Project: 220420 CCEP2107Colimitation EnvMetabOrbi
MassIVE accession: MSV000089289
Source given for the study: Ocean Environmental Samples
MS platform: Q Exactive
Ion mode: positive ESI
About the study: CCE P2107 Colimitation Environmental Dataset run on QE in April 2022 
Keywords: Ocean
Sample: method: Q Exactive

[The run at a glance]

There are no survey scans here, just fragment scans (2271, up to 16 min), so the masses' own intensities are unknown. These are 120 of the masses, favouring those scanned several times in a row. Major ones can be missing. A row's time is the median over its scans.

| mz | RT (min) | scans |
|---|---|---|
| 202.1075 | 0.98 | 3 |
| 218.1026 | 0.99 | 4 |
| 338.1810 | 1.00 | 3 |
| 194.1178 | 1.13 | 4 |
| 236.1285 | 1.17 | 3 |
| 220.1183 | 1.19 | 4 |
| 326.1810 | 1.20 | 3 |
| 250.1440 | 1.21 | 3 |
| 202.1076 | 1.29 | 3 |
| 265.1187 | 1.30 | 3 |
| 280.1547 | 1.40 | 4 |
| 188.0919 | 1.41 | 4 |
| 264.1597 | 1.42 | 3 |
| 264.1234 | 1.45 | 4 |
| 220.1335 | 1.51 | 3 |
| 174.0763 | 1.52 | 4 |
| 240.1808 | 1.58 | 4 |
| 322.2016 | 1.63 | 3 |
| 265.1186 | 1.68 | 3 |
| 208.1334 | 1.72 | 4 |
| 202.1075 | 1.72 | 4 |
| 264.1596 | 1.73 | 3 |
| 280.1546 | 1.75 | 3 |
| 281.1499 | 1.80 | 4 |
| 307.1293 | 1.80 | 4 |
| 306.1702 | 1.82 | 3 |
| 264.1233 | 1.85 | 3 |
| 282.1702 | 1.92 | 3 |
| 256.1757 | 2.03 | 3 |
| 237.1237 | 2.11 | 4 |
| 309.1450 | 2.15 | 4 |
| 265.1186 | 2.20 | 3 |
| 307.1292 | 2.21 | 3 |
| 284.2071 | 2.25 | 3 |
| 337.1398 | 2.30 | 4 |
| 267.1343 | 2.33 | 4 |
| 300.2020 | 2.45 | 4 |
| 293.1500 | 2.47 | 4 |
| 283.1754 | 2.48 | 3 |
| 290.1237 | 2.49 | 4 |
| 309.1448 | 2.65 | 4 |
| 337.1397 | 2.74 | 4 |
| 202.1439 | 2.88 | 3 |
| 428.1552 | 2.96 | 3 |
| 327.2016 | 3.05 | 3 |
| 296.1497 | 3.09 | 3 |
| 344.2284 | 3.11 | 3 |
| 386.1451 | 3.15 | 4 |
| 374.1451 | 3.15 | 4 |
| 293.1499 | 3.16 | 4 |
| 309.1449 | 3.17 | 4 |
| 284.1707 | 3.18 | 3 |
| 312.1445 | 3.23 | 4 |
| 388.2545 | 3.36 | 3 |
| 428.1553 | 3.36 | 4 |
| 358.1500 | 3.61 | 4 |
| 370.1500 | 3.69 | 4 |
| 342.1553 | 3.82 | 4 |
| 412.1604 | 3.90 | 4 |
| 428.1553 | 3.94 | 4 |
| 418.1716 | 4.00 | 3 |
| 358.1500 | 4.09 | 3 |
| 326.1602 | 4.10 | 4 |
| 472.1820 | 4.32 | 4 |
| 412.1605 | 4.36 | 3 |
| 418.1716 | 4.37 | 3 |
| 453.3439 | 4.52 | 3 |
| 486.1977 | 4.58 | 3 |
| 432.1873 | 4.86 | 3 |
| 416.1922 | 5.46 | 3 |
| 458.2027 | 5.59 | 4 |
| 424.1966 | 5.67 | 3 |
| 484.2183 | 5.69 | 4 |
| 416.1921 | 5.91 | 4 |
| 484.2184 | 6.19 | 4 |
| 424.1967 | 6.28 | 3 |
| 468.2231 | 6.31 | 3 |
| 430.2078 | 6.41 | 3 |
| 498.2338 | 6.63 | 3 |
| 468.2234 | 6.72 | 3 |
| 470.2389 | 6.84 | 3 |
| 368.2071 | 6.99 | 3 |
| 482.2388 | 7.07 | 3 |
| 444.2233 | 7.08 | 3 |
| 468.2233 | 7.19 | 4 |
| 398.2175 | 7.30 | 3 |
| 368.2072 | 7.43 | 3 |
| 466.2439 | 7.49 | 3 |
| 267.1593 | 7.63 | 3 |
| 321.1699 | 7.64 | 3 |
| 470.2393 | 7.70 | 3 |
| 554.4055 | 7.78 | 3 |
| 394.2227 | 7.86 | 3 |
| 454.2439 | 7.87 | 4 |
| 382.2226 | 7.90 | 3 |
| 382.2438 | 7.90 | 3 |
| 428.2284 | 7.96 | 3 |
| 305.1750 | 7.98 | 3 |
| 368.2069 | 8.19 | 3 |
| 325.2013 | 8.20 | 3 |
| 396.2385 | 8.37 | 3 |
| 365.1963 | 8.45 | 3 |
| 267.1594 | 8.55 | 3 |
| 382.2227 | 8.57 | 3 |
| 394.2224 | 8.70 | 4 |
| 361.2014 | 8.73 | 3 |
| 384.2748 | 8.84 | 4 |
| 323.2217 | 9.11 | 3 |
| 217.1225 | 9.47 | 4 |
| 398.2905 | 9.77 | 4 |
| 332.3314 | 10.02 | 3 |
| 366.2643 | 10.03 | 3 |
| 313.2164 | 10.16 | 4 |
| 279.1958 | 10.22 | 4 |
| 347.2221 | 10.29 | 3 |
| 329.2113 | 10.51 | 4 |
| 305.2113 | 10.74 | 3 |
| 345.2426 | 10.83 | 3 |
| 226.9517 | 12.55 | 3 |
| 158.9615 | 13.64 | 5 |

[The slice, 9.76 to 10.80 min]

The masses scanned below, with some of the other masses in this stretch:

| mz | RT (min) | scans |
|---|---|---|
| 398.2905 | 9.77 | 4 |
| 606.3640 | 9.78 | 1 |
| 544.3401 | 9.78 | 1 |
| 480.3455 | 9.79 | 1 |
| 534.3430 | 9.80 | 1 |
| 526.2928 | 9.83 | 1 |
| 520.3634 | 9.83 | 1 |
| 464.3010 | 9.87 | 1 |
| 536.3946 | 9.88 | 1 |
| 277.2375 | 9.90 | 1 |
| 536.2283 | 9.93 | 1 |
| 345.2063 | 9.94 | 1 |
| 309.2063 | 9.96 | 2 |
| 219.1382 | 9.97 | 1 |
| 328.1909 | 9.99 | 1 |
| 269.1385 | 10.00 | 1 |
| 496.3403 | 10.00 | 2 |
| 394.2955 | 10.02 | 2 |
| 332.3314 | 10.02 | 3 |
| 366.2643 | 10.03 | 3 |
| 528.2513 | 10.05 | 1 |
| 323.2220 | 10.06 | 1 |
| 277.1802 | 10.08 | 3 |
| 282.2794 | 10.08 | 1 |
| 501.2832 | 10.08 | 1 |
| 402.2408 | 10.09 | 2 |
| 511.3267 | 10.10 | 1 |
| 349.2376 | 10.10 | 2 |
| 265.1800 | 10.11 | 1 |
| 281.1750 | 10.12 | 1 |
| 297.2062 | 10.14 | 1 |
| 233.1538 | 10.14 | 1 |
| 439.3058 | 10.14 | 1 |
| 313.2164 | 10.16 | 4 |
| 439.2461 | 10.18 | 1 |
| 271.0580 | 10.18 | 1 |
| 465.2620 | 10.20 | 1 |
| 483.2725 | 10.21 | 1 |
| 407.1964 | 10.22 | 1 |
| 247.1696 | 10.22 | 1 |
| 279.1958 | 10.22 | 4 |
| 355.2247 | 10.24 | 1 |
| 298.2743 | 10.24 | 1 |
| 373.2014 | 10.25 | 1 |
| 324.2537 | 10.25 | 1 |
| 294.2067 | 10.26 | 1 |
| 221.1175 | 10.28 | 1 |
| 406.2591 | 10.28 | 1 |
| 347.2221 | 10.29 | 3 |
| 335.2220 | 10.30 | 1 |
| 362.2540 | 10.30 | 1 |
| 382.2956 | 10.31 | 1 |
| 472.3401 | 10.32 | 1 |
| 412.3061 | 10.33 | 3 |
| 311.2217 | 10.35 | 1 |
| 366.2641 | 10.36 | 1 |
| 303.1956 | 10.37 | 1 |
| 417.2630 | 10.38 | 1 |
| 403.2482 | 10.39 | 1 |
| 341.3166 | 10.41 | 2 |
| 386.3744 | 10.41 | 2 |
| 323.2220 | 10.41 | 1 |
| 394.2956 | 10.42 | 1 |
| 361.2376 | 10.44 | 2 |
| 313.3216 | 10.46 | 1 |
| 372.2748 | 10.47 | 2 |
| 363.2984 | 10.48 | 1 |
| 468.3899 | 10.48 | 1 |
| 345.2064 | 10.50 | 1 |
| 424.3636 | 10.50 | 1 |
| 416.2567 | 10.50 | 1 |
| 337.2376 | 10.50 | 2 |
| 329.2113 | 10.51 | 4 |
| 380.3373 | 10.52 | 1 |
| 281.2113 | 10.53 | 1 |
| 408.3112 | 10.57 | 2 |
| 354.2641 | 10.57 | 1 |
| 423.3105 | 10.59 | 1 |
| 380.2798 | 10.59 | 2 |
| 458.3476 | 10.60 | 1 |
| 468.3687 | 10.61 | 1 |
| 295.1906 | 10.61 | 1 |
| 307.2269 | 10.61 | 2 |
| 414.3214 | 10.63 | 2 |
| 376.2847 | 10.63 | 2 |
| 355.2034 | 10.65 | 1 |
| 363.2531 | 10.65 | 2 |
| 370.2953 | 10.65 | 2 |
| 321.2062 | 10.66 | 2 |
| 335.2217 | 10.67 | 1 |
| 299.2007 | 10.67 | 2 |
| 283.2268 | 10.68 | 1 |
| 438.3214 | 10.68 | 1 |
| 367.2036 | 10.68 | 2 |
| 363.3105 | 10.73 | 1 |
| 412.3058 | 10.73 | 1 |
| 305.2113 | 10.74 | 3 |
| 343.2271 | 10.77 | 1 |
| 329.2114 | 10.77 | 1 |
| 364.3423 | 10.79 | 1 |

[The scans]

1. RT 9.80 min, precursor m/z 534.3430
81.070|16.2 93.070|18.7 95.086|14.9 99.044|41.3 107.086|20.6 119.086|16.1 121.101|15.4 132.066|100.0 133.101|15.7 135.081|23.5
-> Composition C30H48NO7+; not identified further. (p = 0.97).
Annotated peaks: 81.070 C6H9+ | 93.070 C7H9+ | 95.086 C7H11+ | 99.044 C5H7O2+ | 107.086 C8H11+ | 119.086 C9H11+ | 121.101 C9H13+ | 132.066 C5H10NO3+ | 133.101 C10H13+ | 135.081 C9H11O+

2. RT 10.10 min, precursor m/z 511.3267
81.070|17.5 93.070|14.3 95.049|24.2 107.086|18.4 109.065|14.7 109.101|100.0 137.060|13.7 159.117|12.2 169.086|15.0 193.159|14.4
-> Likely formula C28H46O8 ([M+H]+, ion C28H47O8+). (p = 0.93).
Annotated peaks: 81.070 C6H9+ | 93.070 C7H9+ | 95.049 C6H7O+ | 107.086 C8H11+ | 109.065 C7H9O+ | 109.101 C8H13+ | 137.060 C8H9O2+ | 159.117 C12H15+ | 169.086 C9H13O3+ | 193.159 C13H21O+

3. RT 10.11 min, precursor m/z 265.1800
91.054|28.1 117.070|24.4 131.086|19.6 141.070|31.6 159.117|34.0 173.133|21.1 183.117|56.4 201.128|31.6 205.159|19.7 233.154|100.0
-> Composition C16H25O3+; not identified further. (p = 1.00).
Annotated peaks: 91.054 C7H7+ | 117.070 C9H9+ | 131.086 C10H11+ | 141.070 C11H9+ | 159.117 C12H15+ | 173.133 C13H17+ (C3H8O3 lost) | 183.117 C14H15+ | 201.128 C14H17O+ | 205.159 C14H21O+ (C2H4O2 lost) | 233.154 C15H21O2+ (CH4O lost)

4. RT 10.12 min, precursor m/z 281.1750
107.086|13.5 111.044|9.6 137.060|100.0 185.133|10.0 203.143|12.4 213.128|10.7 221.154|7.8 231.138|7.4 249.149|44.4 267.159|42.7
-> Likely formula C16H24O4 ([M+H]+, ion C16H25O4+). (p = 0.86).
Annotated peaks: 107.086 C8H11+ | 111.044 C6H7O2+ | 137.060 C8H9O2+ | 185.133 C14H17+ | 203.143 C14H19O+ (C2H6O3 lost) | 213.128 C15H17O+ | 221.154 C14H21O2+ (C2H4O2 lost) | 231.138 C15H19O2+ | 249.149 C15H21O3+ (CH4O lost) | 267.159 C15H23O4+ (CH2 lost)

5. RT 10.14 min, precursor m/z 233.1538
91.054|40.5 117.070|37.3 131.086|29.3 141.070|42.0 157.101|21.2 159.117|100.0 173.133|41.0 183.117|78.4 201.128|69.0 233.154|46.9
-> Composition C15H21O2+; not identified further. Possibly formed in the source. (p = 1.00).
Annotated peaks: 91.054 C7H7+ | 117.070 C9H9+ | 131.086 C10H11+ | 157.101 C12H13+ (C3H8O2 lost) | 159.117 C12H15+ (C3H6O2 lost) | 173.133 C13H17+ (C2H4O2 lost) | 183.117 C14H15+ | 201.128 C14H17O+ (CH4O lost) | 233.154 precursor

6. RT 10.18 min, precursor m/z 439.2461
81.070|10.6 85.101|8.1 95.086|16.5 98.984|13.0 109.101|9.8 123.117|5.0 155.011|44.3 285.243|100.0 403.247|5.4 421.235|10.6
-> Composition C20H40O8P+; not identified further. (p = 0.97). Likely class: Glycerophospholipids.
Annotated peaks: 81.070 C6H9+ | 85.101 C6H13+ | 95.086 C7H11+ | 98.984 H4O4P+ | 109.101 C8H13+ | 123.117 C9H15+ | 155.011 C3H8O5P+ | 285.243 C17H33O3+ | 421.235 C20H38O7P+ (H2O lost)

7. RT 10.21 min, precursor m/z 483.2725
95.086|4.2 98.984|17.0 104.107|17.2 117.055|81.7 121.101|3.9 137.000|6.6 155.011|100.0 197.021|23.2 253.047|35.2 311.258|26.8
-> Lipid LPG 16:1 (C22H43O9P, [M+H]+); chains and positions are not fixed. (p = 0.95).
Annotated peaks: 95.086 C7H11+ | 98.984 H4O4P+ | 117.055 C5H9O3+ | 137.000 C3H6O4P+ | 155.011 C3H8O5P+ | 197.021 C5H10O6P+ | 253.047 C8H14O7P+ | 311.258 C19H35O3+

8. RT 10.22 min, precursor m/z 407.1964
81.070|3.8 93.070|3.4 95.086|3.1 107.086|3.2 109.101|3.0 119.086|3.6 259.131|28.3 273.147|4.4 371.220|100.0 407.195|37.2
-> Likely formula C21H33ClO4 ([M+Na]+, ion C21H33ClNaO4+). (p = 0.97).
Annotated peaks: 259.131 C14H20NaO3+ | 273.147 C15H22NaO3+ | 371.220 C21H32NaO4+ (HCl lost) | 407.195 precursor
Possible structures for C21H33ClO4 [M+Na]+ (probability): O=C(O)CCCC=CCC1C(Cl)CC(O)C1C=CC(O)C1CCCCC1: 0.23 | COC(=O)CCCCCCC1C(Cl)CC(O)C1C#CC1(O)CCCCC1: 0.09 | something else: 0.68

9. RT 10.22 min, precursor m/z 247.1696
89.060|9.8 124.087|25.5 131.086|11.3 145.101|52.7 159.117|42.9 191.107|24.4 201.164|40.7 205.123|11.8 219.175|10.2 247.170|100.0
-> Composition C16H23O2+; not identified further. (p = 1.00).
Annotated peaks: 131.086 C10H11+ | 145.101 C11H13+ | 159.117 C12H15+ (C4H8O2 lost) | 191.107 C12H15O2+ (C4H8 lost) | 201.164 C15H21+ (CH2O2 lost) | 205.123 C13H17O2+ (C3H6 lost) | 219.175 C15H23O+ (CO lost) | 247.170 precursor

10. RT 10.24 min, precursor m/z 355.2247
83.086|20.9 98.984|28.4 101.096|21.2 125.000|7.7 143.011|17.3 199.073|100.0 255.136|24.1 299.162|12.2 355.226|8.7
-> Likely formula C16H35O6P ([M+H]+, ion C16H36O6P+). (p = 0.98). Likely class: Organic phosphoric acids and derivatives.
Annotated peaks: 83.086 C6H11+ | 98.984 H4O4P+ | 101.096 C6H13O+ | 125.000 C2H6O4P+ | 143.011 C2H8O5P+ | 199.073 C6H16O5P+ | 255.136 C10H24O5P+ | 299.162 C12H28O6P+ (C4H8 lost) | 355.226 precursor
Possible structures for C16H35O6P [M+H]+ (probability): CCCCOCCOP(=O)(OCCCC)OCCOCCCC (in silico): 0.22 | something else: 0.78

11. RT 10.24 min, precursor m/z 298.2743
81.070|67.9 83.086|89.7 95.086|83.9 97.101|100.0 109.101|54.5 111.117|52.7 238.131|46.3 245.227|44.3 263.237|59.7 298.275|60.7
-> Composition C18H36NO2+; not identified further. (p = 1.00).
Annotated peaks: 81.070 C6H9+ | 83.086 C6H11+ | 95.086 C7H11+ | 97.101 C7H13+ | 109.101 C8H13+ | 111.117 C8H15+ | 245.227 C18H29+ (2 H2O + NH3 lost) | 263.237 C18H31O+ (H2O + NH3 lost) | 298.275 precursor

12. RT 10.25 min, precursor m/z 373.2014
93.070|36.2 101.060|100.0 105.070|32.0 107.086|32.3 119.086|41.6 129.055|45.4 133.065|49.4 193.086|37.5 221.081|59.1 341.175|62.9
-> Composition C22H29O5+; not identified further. (p = 1.00).
Annotated peaks: 93.070 C7H9+ | 101.060 C5H9O2+ | 105.070 C8H9+ | 107.086 C8H11+ | 119.086 C9H11+ | 129.055 C6H9O3+ | 133.065 C9H9O+ | 193.086 C11H13O3+ | 221.081 C12H13O4+ | 341.175 C21H25O4+ (CH4O lost)

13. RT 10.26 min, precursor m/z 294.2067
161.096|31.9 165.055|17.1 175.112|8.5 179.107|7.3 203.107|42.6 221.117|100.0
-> Composition C17H28NO3+; not identified further. (p = 1.00). Likely class: Benzene and substituted derivatives.
Annotated peaks: 161.096 C11H13O+ | 165.055 C9H9O3+ | 175.112 C12H15O+ | 179.107 C11H15O2+ | 221.117 C13H17O3+ (C4H11N lost)

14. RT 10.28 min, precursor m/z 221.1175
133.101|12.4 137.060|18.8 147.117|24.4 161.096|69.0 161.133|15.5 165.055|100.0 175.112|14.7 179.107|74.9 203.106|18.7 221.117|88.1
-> Composition C13H17O3+; not identified further. (p = 1.00).
Annotated peaks: 133.101 C10H13+ (C3H4O3 lost) | 137.060 C8H9O2+ (C5H8O lost) | 147.117 C11H15+ (C2H2O3 lost) | 161.096 C11H13O+ (C2H4O2 lost) | 165.055 C9H9O3+ (C4H8 lost) | 175.112 C12H15O+ (CH2O2 lost) | 179.107 C11H15O2+ (C2H2O lost) | 203.106 C13H15O2+ (H2O lost) | 221.117 precursor

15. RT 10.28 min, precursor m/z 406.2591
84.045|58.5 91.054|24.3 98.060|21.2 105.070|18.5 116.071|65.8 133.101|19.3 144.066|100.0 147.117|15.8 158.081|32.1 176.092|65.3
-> Composition C23H36NO5+; not identified further. (p = 1.00). Likely class: Carboxylic acids and derivatives.
Annotated peaks: 84.045 C4H6NO+ | 91.054 C7H7+ | 98.060 C5H8NO+ | 105.070 C8H9+ | 116.071 C5H10NO2+ | 133.101 C10H13+ | 144.066 C6H10NO3+ | 147.117 C11H15+ | 158.081 C7H12NO3+ | 176.092 C7H14NO4+

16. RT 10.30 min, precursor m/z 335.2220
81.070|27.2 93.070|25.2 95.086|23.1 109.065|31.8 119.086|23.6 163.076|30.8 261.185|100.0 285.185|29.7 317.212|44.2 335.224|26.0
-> Composition C20H31O4+; not identified further. (p = 1.00).
Annotated peaks: 81.070 C6H9+ | 93.070 C7H9+ | 95.086 C7H11+ | 109.065 C7H9O+ | 119.086 C9H11+ | 163.076 C10H11O2+ | 261.185 C17H25O2+ (C3H6O2 lost) | 285.185 C19H25O2+ | 317.212 C20H29O3+ (H2O lost) | 335.224 precursor

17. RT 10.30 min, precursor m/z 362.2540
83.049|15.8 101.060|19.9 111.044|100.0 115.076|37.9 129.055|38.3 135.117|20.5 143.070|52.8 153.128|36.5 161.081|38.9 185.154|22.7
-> Composition C18H36NO6+; not identified further. (p = 1.00). Likely class: Fatty Acyls.
Annotated peaks: 83.049 C5H7O+ | 101.060 C5H9O2+ | 111.044 C6H7O2+ | 115.076 C6H11O2+ | 129.055 C6H9O3+ | 135.117 C10H15+ | 143.070 C7H11O3+ | 153.128 C10H17O+ | 161.081 C7H13O4+ | 185.154 C11H21O2+

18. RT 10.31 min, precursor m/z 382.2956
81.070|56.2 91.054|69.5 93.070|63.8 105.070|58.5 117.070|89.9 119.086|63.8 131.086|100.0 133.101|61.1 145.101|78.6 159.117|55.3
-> Composition C22H40NO4+; not identified further. (p = 0.98).
Annotated peaks: 81.070 C6H9+ | 91.054 C7H7+ | 93.070 C7H9+ | 105.070 C8H9+ | 117.070 C9H9+ | 119.086 C9H11+ | 131.086 C10H11+ | 133.101 C10H13+ | 145.101 C11H13+ | 159.117 C12H15+

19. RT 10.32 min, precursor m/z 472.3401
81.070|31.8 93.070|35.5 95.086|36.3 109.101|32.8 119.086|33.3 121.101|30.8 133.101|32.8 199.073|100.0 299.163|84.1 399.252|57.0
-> Composition C27H47NNaO4+; not identified further. This ion alone may not settle the call. (p = 0.92).
Annotated peaks: 81.070 C6H9+ | 93.070 C7H9+ | 95.086 C7H11+ | 109.101 C8H13+ | 119.086 C9H11+ | 121.101 C9H13+ | 133.101 C10H13+ | 199.073 C11H12NaO2+ | 299.163 C17H24NaO3+ | 399.252 C23H36NaO4+ (C4H11N lost)

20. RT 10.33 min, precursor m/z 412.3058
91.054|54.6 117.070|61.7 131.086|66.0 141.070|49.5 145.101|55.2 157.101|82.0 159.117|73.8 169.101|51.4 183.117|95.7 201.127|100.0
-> Composition C23H42NO5+; not identified further. (p = 0.91).
Annotated peaks: 91.054 C7H7+ | 117.070 C9H9+ | 131.086 C10H11+ | 141.070 C11H9+ | 145.101 C11H13+ | 157.101 C12H13+ | 159.117 C12H15+ | 169.101 C13H13+ | 183.117 C14H15+ | 201.127 C14H17O+

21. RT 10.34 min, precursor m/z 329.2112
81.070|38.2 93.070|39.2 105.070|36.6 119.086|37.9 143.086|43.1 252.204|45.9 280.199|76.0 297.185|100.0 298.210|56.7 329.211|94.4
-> Composition C21H29O3+; not identified further. (p = 1.00).
Annotated peaks: 81.070 C6H9+ | 93.070 C7H9+ | 105.070 C8H9+ | 119.086 C9H11+ | 143.086 C11H11+ | 297.185 C20H25O2+ (CH4O lost) | 329.211 precursor

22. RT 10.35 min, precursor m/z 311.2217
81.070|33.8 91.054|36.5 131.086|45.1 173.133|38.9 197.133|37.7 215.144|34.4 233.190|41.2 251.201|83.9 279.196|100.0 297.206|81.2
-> Composition C18H31O4+; not identified further. (p = 1.00).
Annotated peaks: 81.070 C6H9+ | 91.054 C7H7+ | 131.086 C10H11+ | 197.133 C15H17+ | 215.144 C15H19O+ | 233.190 C16H25O+ (C2H6O3 lost) | 251.201 C16H27O2+ (C2H4O2 lost) | 279.196 C17H27O3+ (CH4O lost) | 297.206 C17H29O4+ (CH2 lost)

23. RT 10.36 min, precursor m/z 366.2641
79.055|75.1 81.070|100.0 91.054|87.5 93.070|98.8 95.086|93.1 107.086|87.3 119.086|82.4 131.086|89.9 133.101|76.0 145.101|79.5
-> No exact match. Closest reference: 7-hydroxy-1,4a-dimethyl-9-oxo-7-propan-2-yl-2,3,4,4b,5,6,10,10a-octahydrophenanthrene-1-carboxylic acid, CC(C)C1(O)C=C2C(=O)CC3C(C)(C(=O)O)CCCC3(C)C2CC1 ([M+NH4]+ 352.2482), shifted by +14.0157 (+CH2). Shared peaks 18, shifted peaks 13. Formula C21H32O4, [M+NH4]+. The formula is firmer than the structure.
Annotated peaks: 79.055 C6H7+ | 81.070 C6H9+ | 91.054 C7H7+ | 93.070 C7H9+ | 95.086 C7H11+ | 107.086 C8H11+ | 119.086 C9H11+ | 131.086 C10H11+ | 133.101 C10H13+ | 145.101 C11H13+

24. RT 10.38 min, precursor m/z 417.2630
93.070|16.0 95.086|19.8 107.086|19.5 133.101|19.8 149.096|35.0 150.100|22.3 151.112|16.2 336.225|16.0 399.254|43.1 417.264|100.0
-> Composition C25H37O5+; not identified further. (p = 0.99).
Annotated peaks: 93.070 C7H9+ | 95.086 C7H11+ | 107.086 C8H11+ | 133.101 C10H13+ | 149.096 C10H13O+ | 151.112 C10H15O+ | 399.254 C25H35O4+ (H2O lost) | 417.264 precursor

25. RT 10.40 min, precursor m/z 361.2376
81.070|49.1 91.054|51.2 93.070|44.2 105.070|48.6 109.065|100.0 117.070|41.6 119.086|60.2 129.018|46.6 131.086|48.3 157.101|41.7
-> Level 3: related to the [M+H]+ ion of Canrenoic acid, CC12CCC(=O)C=C1C=CC1C2CCC2(C)C1CCC2(O)CCC(=O)O, with +H2 (+2.0157 Da). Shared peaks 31, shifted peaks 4. Ion C22H33O4+, neutral C22H32O4. The formula is firmer than the structure.
Annotated peaks: 81.070 C6H9+ | 91.054 C7H7+ | 93.070 C7H9+ | 105.070 C8H9+ | 109.065 C7H9O+ | 117.070 C9H9+ | 119.086 C9H11+ | 131.086 C10H11+ | 157.101 C12H13+

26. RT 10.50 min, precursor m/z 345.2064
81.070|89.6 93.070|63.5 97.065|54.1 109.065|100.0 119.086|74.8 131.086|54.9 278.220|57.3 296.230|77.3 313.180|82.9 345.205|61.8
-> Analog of 4-Androsten-11beta-ol-3,17-dione (CC12CC(O)C3C(CCC4=CC(=O)CCC43C)C1CCC2=O); mass difference +42.0106, +C2H2O. (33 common, 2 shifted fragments) That gives C21H28O4 ([M+H]+). Treat the relationship as a lead only.
Annotated peaks: 81.070 C6H9+ | 93.070 C7H9+ | 97.065 C6H9O+ | 109.065 C7H9O+ | 119.086 C9H11+ | 131.086 C10H11+ | 345.205 precursor

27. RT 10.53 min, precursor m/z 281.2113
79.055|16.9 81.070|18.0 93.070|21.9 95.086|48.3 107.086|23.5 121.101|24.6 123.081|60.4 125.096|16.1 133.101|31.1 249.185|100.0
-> Tentatively the lipid FA 16:3;O methyl ester (C17H28O3, [M+H]+). (p = 0.70).
Annotated peaks: 79.055 C6H7+ | 81.070 C6H9+ | 93.070 C7H9+ | 95.086 C7H11+ | 107.086 C8H11+ | 121.101 C9H13+ | 123.081 C8H11O+ | 125.096 C8H13O+ | 133.101 C10H13+ | 249.185 C16H25O2+ (CH4O lost)

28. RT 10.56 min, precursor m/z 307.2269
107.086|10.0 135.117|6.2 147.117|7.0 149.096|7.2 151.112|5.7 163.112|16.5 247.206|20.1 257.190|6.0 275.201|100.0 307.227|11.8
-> Likely formula C19H30O3 ([M+H]+, ion C19H31O3+). (p = 0.92).
Annotated peaks: 107.086 C8H11+ | 135.117 C10H15+ | 147.117 C11H15+ | 149.096 C10H13O+ | 151.112 C10H15O+ | 163.112 C11H15O+ | 247.206 C17H27O+ (C2H4O2 lost) | 257.190 C18H25O+ | 275.201 C18H27O2+ (CH4O lost) | 307.227 precursor

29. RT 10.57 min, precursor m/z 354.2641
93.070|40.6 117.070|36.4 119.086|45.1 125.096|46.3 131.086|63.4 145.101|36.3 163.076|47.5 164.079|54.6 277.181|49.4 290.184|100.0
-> Composition C20H36NO4+; not identified further. (p = 0.97).
Annotated peaks: 93.070 C7H9+ | 117.070 C9H9+ | 119.086 C9H11+ | 125.096 C8H13O+ | 131.086 C10H11+ | 145.101 C11H13+ | 163.076 C10H11O2+ | 277.181 C17H25O3+

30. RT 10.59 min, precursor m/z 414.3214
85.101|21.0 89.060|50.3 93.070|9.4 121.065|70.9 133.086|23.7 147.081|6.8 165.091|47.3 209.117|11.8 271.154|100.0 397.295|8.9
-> Likely formula C23H40O5 ([M+NH4]+, ion C23H44NO5+). (p = 1.00).
Annotated peaks: 85.101 C6H13+ | 93.070 C7H9+ | 121.065 C8H9O+ | 147.081 C10H11O+ | 165.091 C10H13O2+ | 209.117 C12H17O3+ | 271.154 C14H23O5+ | 397.295 C23H41O5+ (NH3 lost)

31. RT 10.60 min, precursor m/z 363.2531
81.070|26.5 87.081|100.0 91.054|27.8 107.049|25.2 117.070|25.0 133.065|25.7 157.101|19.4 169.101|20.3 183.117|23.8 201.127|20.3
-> Composition C22H35O4+; not identified further. (p = 1.00).
Annotated peaks: 81.070 C6H9+ | 87.081 C5H11O+ | 91.054 C7H7+ | 107.049 C7H7O+ | 117.070 C9H9+ | 133.065 C9H9O+ | 157.101 C12H13+ | 169.101 C13H13+ | 183.117 C14H15+ | 201.127 C14H17O+

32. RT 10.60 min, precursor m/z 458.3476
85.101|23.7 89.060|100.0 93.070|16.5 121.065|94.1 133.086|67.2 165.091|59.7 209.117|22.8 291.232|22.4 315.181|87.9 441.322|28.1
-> Likely formula C25H44O6 ([M+NH4]+, ion C25H48NO6+). (p = 0.99). Likely class: Benzene and substituted derivatives.
Annotated peaks: 85.101 C6H13+ | 93.070 C7H9+ | 121.065 C8H9O+ | 165.091 C10H13O2+ | 209.117 C12H17O3+ | 315.181 C16H27O6+ | 441.322 C25H45O6+ (NH3 lost)
Possible structures for C25H44O6 [M+NH4]+ (probability): CCCCCCC(C)(C)c1ccc(OCCOCCOCCOCCOCCO)cc1: 0.28 | CCCCCCCCCc1ccc(OCCOCCOCCOCCOCCO)cc1: 0.14 | something else: 0.58

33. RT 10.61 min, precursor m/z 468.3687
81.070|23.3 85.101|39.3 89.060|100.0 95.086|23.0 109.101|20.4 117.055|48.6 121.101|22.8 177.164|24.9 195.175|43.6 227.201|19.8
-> Likely formula C27H46O5 ([M+NH4]+, ion C27H50NO5+). (p = 0.86).
Annotated peaks: 81.070 C6H9+ | 85.101 C6H13+ | 95.086 C7H11+ | 109.101 C8H13+ | 117.055 C5H9O3+ | 121.101 C9H13+ | 177.164 C13H21+ | 195.175 C13H23O+ | 227.201 C14H27O2+

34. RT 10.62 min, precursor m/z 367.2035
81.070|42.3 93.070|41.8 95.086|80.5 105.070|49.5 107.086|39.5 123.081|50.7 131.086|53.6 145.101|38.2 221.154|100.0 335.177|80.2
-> Best ion formula, uncertain: C22H32KO2+. This ion alone may not settle the call. (p = 0.50).
Annotated peaks: 81.070 C6H9+ | 93.070 C7H9+ | 95.086 C7H11+ | 105.070 C8H9+ | 107.086 C8H11+ | 123.081 C8H11O+ | 131.086 C10H11+ | 145.101 C11H13+ | 221.154 C14H21O2+ | 335.177 C21H28KO+ (CH4O lost)

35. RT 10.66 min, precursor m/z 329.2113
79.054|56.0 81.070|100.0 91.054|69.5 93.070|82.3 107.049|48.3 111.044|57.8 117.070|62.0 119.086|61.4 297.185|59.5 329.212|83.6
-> Composition C21H29O3+; not identified further. (p = 1.00).
Annotated peaks: 79.054 C6H7+ | 81.070 C6H9+ | 91.054 C7H7+ | 93.070 C7H9+ | 107.049 C7H7O+ | 111.044 C6H7O2+ | 117.070 C9H9+ | 119.086 C9H11+ | 297.185 C20H25O2+ (CH4O lost) | 329.212 precursor

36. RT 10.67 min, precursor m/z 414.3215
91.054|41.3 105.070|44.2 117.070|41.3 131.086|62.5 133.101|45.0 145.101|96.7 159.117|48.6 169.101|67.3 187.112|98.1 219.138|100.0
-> Best ion formula, uncertain: C23H44NO5+. (p = 0.69).
Annotated peaks: 91.054 C7H7+ | 105.070 C8H9+ | 117.070 C9H9+ | 131.086 C10H11+ | 133.101 C10H13+ | 145.101 C11H13+ | 159.117 C12H15+ | 169.101 C13H13+ | 187.112 C13H15O+ | 219.138 C14H19O2+

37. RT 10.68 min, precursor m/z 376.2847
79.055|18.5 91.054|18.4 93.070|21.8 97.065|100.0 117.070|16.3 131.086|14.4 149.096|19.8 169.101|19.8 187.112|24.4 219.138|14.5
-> Composition C23H38NO3+; not identified further. (p = 0.99).
Annotated peaks: 79.055 C6H7+ | 91.054 C7H7+ | 93.070 C7H9+ | 97.065 C6H9O+ | 117.070 C9H9+ | 131.086 C10H11+ | 149.096 C10H13O+ | 169.101 C13H13+ | 187.112 C13H15O+ | 219.138 C14H19O2+

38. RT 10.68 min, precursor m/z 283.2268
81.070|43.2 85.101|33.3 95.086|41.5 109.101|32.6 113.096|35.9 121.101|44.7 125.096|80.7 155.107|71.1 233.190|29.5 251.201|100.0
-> Tentatively the lipid FA 16:2;O methyl ester (C17H30O3, [M+H]+). (p = 0.59).
Annotated peaks: 81.070 C6H9+ | 85.101 C6H13+ | 95.086 C7H11+ | 109.101 C8H13+ | 113.096 C7H13O+ | 121.101 C9H13+ | 125.096 C8H13O+ | 155.107 C9H15O2+ | 233.190 C16H25O+ | 251.201 C16H27O2+ (CH4O lost)

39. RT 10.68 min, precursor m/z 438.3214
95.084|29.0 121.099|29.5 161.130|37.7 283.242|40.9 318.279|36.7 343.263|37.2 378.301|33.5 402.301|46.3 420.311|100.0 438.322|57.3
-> Best ion formula, uncertain: C25H44NO5+. A better scan would help confirm this.

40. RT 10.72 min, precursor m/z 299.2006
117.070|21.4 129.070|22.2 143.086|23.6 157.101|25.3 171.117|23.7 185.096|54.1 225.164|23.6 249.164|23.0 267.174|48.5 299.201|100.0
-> Composition C20H27O2+; not identified further. (p = 1.00).
Annotated peaks: 117.070 C9H9+ | 129.070 C10H9+ | 143.086 C11H11+ | 157.101 C12H13+ | 171.117 C13H15+ | 185.096 C13H13O+ | 225.164 C17H21+ (C3H6O2 lost) | 249.164 C19H21+ | 267.174 C19H23O+ (CH4O lost) | 299.201 precursor

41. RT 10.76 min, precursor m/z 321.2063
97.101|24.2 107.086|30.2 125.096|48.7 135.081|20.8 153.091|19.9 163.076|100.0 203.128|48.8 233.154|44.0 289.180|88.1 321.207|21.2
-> Composition C19H29O4+; not identified further. (p = 1.00).
Annotated peaks: 97.101 C7H13+ | 107.086 C8H11+ | 125.096 C8H13O+ | 135.081 C9H11O+ | 153.091 C9H13O2+ | 163.076 C10H11O2+ | 203.128 C10H19O4+ | 233.154 C15H21O2+ (C4H8O2 lost) | 289.180 C18H25O3+ (CH4O lost) | 321.207 precursor

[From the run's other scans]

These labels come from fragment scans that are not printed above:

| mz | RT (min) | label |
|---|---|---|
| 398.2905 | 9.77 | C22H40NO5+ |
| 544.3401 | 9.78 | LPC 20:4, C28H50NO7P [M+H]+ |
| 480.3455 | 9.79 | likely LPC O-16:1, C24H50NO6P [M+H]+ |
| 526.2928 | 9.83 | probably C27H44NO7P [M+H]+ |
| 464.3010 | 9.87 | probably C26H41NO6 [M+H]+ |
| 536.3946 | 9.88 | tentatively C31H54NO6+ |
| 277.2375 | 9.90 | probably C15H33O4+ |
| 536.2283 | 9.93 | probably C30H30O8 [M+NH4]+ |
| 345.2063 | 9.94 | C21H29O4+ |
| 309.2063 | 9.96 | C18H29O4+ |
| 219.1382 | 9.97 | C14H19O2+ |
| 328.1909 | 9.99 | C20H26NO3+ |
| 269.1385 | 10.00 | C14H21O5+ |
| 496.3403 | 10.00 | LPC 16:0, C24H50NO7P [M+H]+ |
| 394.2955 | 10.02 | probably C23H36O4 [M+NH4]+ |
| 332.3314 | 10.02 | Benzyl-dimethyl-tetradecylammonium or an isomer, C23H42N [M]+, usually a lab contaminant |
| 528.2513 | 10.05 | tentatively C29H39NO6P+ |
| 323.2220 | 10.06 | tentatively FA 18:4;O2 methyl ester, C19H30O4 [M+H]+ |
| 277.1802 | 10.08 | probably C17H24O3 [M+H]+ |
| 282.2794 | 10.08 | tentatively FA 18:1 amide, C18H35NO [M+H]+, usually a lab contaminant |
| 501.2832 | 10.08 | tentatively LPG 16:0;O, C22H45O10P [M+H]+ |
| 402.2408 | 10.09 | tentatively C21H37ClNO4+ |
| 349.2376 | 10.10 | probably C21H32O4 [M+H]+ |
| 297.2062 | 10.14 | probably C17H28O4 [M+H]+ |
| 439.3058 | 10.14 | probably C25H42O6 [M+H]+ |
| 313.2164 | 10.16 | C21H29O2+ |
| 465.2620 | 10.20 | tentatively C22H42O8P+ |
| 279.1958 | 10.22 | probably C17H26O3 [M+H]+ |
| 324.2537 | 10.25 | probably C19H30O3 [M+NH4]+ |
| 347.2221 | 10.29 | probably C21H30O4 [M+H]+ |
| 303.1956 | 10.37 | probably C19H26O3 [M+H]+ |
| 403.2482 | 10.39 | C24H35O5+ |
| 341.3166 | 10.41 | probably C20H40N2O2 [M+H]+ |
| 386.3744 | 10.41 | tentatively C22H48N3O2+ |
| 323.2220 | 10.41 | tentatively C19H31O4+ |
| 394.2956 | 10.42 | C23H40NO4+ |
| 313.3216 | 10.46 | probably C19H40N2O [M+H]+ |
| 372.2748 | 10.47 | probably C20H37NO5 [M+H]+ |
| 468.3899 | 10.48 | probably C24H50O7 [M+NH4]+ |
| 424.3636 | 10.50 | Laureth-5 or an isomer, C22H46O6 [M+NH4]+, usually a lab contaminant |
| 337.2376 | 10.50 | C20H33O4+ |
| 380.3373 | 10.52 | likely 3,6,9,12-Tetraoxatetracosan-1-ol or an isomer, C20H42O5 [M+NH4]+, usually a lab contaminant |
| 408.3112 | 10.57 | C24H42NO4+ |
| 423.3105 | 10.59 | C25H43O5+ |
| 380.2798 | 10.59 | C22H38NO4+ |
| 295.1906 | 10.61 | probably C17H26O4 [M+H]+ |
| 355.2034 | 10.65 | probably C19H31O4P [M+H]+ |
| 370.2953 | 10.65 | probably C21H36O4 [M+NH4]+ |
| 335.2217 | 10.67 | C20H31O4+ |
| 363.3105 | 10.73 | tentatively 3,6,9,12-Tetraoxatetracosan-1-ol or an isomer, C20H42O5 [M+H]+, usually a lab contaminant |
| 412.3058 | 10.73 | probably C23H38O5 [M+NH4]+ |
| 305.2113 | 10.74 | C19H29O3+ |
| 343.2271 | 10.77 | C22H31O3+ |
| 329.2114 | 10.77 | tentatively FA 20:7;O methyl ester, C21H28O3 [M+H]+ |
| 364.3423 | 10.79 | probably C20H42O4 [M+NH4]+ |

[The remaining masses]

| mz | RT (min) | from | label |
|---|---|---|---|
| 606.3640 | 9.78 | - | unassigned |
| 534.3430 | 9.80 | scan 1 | C30H48NO7+ |
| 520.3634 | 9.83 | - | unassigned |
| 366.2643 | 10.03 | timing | probably [M+NH4]+ of the molecule that gives 349.2376 (C21H32O4) |
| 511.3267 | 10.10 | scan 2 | probably C28H46O8 [M+H]+ |
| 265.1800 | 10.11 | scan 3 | C16H25O3+ |
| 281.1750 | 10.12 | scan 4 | probably C16H24O4 [M+H]+ |
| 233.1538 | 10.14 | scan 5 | C15H21O2+ |
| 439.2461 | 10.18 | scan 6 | C20H40O8P+ |
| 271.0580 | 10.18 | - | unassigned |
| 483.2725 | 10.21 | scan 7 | LPG 16:1, C22H43O9P [M+H]+ |
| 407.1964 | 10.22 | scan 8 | probably C21H33ClO4 [M+Na]+ |
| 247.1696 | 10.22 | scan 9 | C16H23O2+ |
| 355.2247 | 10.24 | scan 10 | probably C16H35O6P [M+H]+ |
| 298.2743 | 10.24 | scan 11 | C18H36NO2+ |
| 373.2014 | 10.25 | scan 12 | C22H29O5+ |
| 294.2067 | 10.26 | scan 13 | C17H28NO3+ |
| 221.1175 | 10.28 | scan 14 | C13H17O3+ |
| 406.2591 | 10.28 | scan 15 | C23H36NO5+ |
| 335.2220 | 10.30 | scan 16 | C20H31O4+ |
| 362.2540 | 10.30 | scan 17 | C18H36NO6+ |
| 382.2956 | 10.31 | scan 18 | C22H40NO4+ |
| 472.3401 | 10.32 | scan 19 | probably C27H47NNaO4+ |
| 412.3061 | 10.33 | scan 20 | C23H42NO5+ |
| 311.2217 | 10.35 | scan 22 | C18H31O4+ |
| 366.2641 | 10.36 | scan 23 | probably C21H32O4 [M+NH4]+ |
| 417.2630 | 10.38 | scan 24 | C25H37O5+ |
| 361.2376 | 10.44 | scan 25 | probably C22H32O4 [M+H]+ |
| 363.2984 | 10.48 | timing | probably [M+Na]+ of the molecule that gives 341.3166 (C20H40N2O2) |
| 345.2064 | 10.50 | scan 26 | probably C21H28O4 [M+H]+ |
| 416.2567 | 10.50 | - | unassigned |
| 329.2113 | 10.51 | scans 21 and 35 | C21H29O3+ |
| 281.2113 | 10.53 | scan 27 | tentatively FA 16:3;O methyl ester, C17H28O3 [M+H]+ |
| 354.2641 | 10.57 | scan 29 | C20H36NO4+ |
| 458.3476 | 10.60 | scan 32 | probably C25H44O6 [M+NH4]+ |
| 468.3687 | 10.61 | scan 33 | probably C27H46O5 [M+NH4]+ |
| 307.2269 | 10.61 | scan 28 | probably C19H30O3 [M+H]+ |
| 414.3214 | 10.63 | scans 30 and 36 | probably C23H40O5 [M+NH4]+ |
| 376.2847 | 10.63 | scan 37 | C23H38NO3+ |
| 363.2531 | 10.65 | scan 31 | C22H35O4+ |
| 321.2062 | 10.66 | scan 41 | C19H29O4+ |
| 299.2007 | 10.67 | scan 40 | C20H27O2+ |
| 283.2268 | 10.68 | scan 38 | tentatively FA 16:2;O methyl ester, C17H30O3 [M+H]+ |
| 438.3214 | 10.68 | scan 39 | tentatively C25H44NO5+ |
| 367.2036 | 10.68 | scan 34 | tentatively C22H32KO2+ |

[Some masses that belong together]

- At 10.10 min, 2 masses probably come from one molecule, C21H32O4: 349.2376 [M+H]+ and 366.2643 [M+NH4]+.
- At 10.41 min, 2 masses probably come from one molecule, C20H40N2O2: 341.3166 [M+H]+ and 363.2984 [M+Na]+.